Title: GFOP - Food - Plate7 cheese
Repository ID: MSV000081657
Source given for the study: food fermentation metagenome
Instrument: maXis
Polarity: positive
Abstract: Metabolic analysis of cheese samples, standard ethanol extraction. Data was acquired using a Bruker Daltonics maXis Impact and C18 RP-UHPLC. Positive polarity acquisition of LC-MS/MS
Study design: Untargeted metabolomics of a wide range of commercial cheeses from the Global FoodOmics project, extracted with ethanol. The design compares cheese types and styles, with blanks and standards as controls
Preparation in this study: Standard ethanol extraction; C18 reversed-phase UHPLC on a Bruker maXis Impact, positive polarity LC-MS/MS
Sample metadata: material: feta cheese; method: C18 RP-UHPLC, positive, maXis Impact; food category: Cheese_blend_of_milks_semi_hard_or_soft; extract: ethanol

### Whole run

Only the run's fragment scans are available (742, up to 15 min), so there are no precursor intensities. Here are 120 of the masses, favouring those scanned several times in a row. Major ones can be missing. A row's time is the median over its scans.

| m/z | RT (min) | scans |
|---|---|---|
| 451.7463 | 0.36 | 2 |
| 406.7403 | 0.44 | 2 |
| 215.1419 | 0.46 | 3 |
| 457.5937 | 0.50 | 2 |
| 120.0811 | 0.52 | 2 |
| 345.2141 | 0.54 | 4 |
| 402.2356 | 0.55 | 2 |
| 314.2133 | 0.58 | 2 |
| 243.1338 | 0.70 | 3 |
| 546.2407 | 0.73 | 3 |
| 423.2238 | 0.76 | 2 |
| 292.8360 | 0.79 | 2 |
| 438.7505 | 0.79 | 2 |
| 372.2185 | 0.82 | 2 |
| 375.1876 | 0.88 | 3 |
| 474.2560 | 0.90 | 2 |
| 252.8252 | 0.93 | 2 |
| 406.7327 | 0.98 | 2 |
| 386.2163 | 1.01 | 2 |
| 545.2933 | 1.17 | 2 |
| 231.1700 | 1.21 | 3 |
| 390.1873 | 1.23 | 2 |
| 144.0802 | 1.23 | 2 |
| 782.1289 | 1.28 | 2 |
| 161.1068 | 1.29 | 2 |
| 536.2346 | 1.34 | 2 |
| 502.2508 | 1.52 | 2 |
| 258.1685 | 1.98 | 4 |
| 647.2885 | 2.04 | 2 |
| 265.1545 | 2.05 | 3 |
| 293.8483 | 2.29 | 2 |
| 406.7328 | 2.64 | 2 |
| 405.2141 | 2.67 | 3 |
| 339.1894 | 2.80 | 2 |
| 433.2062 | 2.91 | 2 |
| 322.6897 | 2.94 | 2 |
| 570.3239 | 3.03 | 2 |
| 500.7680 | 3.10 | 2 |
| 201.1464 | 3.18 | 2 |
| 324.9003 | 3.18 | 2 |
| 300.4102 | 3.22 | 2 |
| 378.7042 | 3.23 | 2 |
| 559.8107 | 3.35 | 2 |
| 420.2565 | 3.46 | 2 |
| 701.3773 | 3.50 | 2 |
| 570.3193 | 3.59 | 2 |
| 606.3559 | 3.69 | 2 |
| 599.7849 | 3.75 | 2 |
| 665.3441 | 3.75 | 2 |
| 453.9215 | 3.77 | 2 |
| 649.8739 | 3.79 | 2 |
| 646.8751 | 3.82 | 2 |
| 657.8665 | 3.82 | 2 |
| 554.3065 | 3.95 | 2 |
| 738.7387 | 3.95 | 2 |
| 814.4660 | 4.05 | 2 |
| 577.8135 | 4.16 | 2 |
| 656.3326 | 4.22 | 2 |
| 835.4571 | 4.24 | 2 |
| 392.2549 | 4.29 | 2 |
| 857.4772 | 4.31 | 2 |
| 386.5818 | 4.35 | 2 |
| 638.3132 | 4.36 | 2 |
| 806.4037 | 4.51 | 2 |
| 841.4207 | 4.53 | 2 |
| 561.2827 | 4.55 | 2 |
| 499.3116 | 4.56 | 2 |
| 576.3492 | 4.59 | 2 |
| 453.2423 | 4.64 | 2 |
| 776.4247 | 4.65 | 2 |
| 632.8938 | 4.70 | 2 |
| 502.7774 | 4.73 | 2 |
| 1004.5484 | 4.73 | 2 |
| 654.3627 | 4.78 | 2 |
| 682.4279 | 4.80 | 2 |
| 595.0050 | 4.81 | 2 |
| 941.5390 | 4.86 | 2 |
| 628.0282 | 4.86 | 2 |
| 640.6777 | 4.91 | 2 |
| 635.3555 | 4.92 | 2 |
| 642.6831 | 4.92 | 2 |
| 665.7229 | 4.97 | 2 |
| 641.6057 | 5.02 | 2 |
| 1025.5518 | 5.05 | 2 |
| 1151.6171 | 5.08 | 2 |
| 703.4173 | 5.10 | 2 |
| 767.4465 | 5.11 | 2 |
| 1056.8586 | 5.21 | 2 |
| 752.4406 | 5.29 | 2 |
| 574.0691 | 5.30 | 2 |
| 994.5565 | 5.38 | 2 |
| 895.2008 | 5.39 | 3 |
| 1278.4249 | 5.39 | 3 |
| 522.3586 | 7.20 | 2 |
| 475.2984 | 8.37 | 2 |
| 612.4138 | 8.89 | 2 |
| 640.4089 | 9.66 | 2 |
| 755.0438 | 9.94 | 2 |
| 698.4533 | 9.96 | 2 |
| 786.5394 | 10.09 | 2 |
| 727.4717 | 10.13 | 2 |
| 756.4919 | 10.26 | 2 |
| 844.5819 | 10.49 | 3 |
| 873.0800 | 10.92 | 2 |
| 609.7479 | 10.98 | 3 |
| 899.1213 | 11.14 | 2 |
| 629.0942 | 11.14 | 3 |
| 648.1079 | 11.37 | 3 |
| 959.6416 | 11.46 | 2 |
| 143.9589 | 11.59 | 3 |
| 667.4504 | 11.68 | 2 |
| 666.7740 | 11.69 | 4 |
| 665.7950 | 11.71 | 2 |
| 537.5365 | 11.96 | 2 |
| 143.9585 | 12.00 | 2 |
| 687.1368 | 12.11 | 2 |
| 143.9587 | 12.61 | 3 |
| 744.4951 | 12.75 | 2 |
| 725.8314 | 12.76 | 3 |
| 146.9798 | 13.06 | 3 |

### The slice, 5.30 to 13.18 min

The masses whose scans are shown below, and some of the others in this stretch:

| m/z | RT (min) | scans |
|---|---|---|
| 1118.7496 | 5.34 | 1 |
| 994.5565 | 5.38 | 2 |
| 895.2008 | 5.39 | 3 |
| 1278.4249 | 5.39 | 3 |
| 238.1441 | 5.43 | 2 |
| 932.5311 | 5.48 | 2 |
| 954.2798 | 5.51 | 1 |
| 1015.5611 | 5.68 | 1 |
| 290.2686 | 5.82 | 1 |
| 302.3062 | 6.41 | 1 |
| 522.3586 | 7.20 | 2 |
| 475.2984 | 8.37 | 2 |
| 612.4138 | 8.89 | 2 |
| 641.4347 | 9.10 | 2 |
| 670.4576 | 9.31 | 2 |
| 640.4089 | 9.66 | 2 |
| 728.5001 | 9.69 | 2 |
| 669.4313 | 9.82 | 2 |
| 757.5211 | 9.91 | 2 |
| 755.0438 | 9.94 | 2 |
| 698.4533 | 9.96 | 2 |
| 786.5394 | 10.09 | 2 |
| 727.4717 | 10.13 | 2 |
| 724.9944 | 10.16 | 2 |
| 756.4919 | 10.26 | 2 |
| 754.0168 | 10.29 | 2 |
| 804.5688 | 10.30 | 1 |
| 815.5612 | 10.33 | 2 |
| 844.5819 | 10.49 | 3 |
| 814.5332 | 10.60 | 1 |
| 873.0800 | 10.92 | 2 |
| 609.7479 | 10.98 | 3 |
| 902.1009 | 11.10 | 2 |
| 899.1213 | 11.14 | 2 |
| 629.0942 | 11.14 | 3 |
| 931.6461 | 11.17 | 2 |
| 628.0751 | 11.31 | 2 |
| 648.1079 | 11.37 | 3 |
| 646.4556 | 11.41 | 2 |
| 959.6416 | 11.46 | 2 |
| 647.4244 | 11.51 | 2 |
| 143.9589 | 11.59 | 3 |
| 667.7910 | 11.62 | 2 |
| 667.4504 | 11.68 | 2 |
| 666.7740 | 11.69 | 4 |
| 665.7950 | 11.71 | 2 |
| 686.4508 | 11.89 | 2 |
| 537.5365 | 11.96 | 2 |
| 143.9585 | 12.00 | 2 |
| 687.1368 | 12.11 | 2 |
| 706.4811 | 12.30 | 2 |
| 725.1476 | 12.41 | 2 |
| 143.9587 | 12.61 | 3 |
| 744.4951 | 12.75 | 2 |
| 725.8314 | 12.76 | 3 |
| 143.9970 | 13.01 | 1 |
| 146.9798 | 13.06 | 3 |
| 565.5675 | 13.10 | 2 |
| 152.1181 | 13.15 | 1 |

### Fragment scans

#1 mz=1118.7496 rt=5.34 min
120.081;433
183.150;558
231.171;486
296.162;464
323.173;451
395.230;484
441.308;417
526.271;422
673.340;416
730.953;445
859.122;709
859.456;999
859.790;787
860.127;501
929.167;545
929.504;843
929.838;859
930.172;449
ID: Small ions: 120.081 C8H10N+. Commonly read as 120.081 (phenylalanine immonium), though other structures fit. No confident formula. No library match.

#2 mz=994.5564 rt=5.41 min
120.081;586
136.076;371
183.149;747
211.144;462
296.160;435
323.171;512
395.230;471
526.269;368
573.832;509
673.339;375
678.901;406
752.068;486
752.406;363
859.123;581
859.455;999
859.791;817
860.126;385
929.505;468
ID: Small ions: 136.076 C8H10NO+, 120.081 C8H10N+. Commonly read as 136.076 (tyrosine immonium), 120.081 (phenylalanine immonium), though other structures fit. No confident formula. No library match.

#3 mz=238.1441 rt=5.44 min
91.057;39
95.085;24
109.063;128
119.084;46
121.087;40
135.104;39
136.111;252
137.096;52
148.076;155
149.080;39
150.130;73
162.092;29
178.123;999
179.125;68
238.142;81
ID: Likely formula C13H19NO3 ([M+H]+, ion C13H20NO3+). (p = 0.86).
Peak formulas, by exact mass:
238.142 C13H20NO3+ precursor
178.123 C11H16NO+
148.076 C9H10NO+
137.096 C9H13O+
136.111 C9H14N+
121.087 C5H13O3+

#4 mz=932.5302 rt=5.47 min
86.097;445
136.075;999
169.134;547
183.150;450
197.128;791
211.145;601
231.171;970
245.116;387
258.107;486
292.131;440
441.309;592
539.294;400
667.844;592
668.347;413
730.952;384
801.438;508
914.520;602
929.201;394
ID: Mass differences fit H2O to 914.520. No confident formula. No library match.

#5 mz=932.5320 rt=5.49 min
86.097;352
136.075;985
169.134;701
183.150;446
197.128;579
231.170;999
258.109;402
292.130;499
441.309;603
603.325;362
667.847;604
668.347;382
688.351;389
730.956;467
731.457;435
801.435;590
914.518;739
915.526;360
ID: Mass differences fit H2O to 914.518. Small ions: 86.097 C5H12N+. Commonly read as 86.097 (leucine or isoleucine immonium), though other structures fit. No confident formula. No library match.

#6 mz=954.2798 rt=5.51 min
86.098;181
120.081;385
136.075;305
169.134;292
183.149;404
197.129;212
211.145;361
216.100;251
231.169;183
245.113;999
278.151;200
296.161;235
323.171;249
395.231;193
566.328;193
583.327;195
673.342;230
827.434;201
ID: Small ions: 169.134 C9H17N2O+, 120.081 C8H10N+. Commonly read as 120.081 (phenylalanine immonium), though other structures fit. No confident formula. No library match.

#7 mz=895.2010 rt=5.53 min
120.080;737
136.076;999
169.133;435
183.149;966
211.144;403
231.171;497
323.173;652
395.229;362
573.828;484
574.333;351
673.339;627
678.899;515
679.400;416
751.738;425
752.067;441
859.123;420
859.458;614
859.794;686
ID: Small ions: 169.133 C9H17N2O+, 136.076 C8H10NO+, 120.080 C8H10N+. Commonly read as 136.076 (tyrosine immonium), 120.080 (phenylalanine immonium), though other structures fit. No confident formula. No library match.

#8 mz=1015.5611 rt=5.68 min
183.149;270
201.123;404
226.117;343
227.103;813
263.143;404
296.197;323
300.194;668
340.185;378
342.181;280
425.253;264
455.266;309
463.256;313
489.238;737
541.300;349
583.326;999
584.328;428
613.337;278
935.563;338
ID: No confident formula. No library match.

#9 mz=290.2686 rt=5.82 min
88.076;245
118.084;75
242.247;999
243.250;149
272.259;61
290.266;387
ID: Likely formula C16H35NO3 ([M+H]+, ion C16H36NO3+). (p = 0.81). Class: Organonitrogen compounds.
Chance of each structure for C16H35NO3 [M+H]+:
N,N-bis(2-hydroxyethyl)dodecan-1-amine oxide, CCCCCCCCCCCC[N+]([O-])(CCO)CCO (46%)
other (54%)
Peak formulas, by exact mass:
290.266 C16H36NO3+ precursor
272.259 C16H34NO2+
242.247 C15H32NO+
88.076 C4H10NO+

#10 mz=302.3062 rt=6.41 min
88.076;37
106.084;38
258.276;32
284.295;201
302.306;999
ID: Composition C18H40NO2+; not identified further. (p = 1.00).
Peak formulas, by exact mass:
302.306 C18H40NO2+ precursor
284.295 C18H38NO+

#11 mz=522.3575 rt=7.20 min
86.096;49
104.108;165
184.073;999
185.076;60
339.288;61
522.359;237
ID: lysophosphatidylcholine; LPC 18:1; C26H52NO7P; [M+H]+. Double-bond position and branching are not determined.
Peak formulas, by exact mass:
522.359 C26H53NO7P+ precursor
339.288 C21H39O3+
184.073 C5H15NO4P+
104.108 C5H14NO+
86.096 C5H12N+

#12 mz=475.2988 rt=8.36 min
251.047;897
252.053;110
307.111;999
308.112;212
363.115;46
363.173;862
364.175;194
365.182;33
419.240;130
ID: Likely formula C28H43O4P ([M+H]+, ion C28H44O4P+). (p = 0.90). Class: Organic phosphoric acids and derivatives.
Peak formulas, by exact mass:
363.173 C20H28O4P+

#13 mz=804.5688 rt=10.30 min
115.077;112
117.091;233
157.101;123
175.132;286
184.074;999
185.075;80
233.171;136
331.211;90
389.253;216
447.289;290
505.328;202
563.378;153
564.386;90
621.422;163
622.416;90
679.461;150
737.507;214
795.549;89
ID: Small ions: 157.101 C12H13+, 117.091 C6H13O2+. No confident formula. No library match.

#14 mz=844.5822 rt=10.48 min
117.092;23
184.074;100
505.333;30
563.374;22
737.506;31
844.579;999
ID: Formula only (level 4): ion C49H83NO8P+; adduct uncertain.
Peak formulas, by exact mass:
844.579 C49H83NO8P+ precursor
737.506 C42H74O8P+
563.374 C36H51O5+
505.333 C33H45O4+
184.074 C5H15NO4P+

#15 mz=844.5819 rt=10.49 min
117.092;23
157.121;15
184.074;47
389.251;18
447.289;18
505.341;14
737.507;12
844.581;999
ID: Formula only (level 4): ion C49H83NO8P+; adduct uncertain.
Peak formulas, by exact mass:
844.581 C49H83NO8P+ precursor
737.507 C42H74O8P+
505.341 C30H50O4P+
447.289 C30H39O3+
157.121 C9H17O2+
117.092 C6H13O2+

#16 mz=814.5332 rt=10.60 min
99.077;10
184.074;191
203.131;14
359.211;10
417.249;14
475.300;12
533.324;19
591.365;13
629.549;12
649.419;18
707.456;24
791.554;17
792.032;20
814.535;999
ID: Level 4: C47H77NO8P+.
Peak formulas, by exact mass:
814.535 C47H77NO8P+ precursor
649.419 C37H62O7P+
629.549 C41H73O4+
184.074 C5H15NO4P+

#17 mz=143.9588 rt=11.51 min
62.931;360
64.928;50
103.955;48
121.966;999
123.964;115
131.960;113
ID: Likely inorganic or metal-containing ion. (p = 0.80)

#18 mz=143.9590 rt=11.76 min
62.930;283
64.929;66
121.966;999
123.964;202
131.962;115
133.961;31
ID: Likely inorganic or metal-containing ion. (p = 0.80)

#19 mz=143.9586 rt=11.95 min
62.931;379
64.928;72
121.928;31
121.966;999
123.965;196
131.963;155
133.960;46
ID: Likely inorganic or metal-containing ion. (p = 0.80)

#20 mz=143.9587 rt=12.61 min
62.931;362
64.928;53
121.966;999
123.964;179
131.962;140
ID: Likely inorganic or metal-containing ion. (p = 0.80)

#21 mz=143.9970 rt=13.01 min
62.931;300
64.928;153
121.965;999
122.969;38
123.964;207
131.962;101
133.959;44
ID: Likely inorganic or metal-containing ion. (p = 0.80)

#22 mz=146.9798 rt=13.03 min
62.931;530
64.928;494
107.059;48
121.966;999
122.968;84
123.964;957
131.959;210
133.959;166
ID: Likely inorganic or metal-containing ion. (p = 0.80)

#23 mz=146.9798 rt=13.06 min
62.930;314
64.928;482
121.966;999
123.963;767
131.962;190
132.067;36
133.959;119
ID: Likely inorganic or metal-containing ion. (p = 0.80)

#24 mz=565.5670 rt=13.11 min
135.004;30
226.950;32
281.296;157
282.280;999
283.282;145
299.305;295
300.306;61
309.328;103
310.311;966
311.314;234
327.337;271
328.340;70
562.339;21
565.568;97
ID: Ion formula probably C36H73N2O2+. This spectrum alone may not be enough to confirm it. (p = 0.83).
Chance of each structure for C36H72N2O2 [M+H]+:
N-[2-(hexadecanoylamino)ethyl]octadecanamide, CCCCCCCCCCCCCCCCCC(=O)NCCNC(=O)CCCCCCCCCCCCCCC (11%)
CCCCCCCCCCCCCCCC(=O)NCCN(CC)C(=O)CCCCCCCCCCCCCCC (in silico) (5%)
other (84%)
Peak formulas, by exact mass:
565.568 C36H73N2O2+ precursor
327.337 C20H43N2O+
310.311 C20H40NO+
299.305 C18H39N2O+
281.296 C18H37N2+

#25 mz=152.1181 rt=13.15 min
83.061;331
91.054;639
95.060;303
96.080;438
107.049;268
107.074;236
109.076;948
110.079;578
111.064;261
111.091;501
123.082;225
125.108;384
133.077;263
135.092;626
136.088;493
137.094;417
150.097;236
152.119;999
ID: Composition C8H14N3+; not identified further. (p = 0.90).
Peak formulas, by exact mass:
152.119 C8H14N3+ precursor
137.094 C7H11N3+•
135.092 C8H11N2+
125.108 C7H13N2+
111.091 C6H11N2+
109.076 C6H9N2+
96.080 C6H10N+
95.060 C5H7N2+
91.054 C7H7+
83.061 C4H7N2+

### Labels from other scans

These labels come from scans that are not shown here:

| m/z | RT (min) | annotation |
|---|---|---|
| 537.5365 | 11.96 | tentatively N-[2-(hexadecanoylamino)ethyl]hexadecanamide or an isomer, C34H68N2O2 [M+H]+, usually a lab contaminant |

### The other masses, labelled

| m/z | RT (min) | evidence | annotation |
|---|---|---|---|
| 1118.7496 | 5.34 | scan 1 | unknown |
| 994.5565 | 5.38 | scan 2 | unknown |
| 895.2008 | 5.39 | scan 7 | unknown |
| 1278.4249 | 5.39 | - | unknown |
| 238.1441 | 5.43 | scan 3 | probably C13H19NO3 [M+H]+ |
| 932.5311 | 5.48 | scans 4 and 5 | unknown |
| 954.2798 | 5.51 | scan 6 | unknown |
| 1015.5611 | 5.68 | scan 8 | unknown |
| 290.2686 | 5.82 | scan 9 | probably C16H35NO3 [M+H]+ |
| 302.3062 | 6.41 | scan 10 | C18H40NO2+ |
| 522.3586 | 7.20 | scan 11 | LPC 18:1, C26H52NO7P [M+H]+ |
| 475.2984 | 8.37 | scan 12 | probably C28H43O4P [M+H]+ |
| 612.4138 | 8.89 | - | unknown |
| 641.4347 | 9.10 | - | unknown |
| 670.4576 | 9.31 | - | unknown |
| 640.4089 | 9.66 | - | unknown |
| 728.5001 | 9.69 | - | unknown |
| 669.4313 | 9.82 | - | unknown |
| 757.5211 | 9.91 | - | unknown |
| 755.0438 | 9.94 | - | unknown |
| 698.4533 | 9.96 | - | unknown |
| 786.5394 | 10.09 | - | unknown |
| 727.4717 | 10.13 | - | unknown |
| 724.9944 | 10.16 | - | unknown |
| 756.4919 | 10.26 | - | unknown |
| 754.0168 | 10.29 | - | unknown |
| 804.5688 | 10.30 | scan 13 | unknown |
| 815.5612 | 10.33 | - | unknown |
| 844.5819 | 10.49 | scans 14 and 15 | C49H83NO8P+ |
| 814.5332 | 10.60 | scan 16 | C47H77NO8P+ |
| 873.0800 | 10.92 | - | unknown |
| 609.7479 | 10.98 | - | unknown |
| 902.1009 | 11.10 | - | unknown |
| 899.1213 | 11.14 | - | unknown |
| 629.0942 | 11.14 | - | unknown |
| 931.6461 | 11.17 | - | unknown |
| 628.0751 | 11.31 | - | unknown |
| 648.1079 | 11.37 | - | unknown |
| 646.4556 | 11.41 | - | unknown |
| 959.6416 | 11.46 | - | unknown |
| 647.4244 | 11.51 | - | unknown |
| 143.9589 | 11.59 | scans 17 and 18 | probably an inorganic or metal-containing ion |
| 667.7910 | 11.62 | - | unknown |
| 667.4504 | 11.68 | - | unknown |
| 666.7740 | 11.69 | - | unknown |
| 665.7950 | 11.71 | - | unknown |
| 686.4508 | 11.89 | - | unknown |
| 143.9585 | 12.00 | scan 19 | probably an inorganic or metal-containing ion |
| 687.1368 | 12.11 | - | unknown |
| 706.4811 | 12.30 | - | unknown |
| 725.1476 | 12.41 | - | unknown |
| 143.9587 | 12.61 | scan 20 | probably an inorganic or metal-containing ion |
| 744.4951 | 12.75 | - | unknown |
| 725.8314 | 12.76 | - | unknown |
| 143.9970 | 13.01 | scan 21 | probably an inorganic or metal-containing ion |
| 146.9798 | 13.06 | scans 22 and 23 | probably an inorganic or metal-containing ion |
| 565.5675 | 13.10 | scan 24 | tentatively C36H73N2O2+ |
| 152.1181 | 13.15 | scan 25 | C8H14N3+ |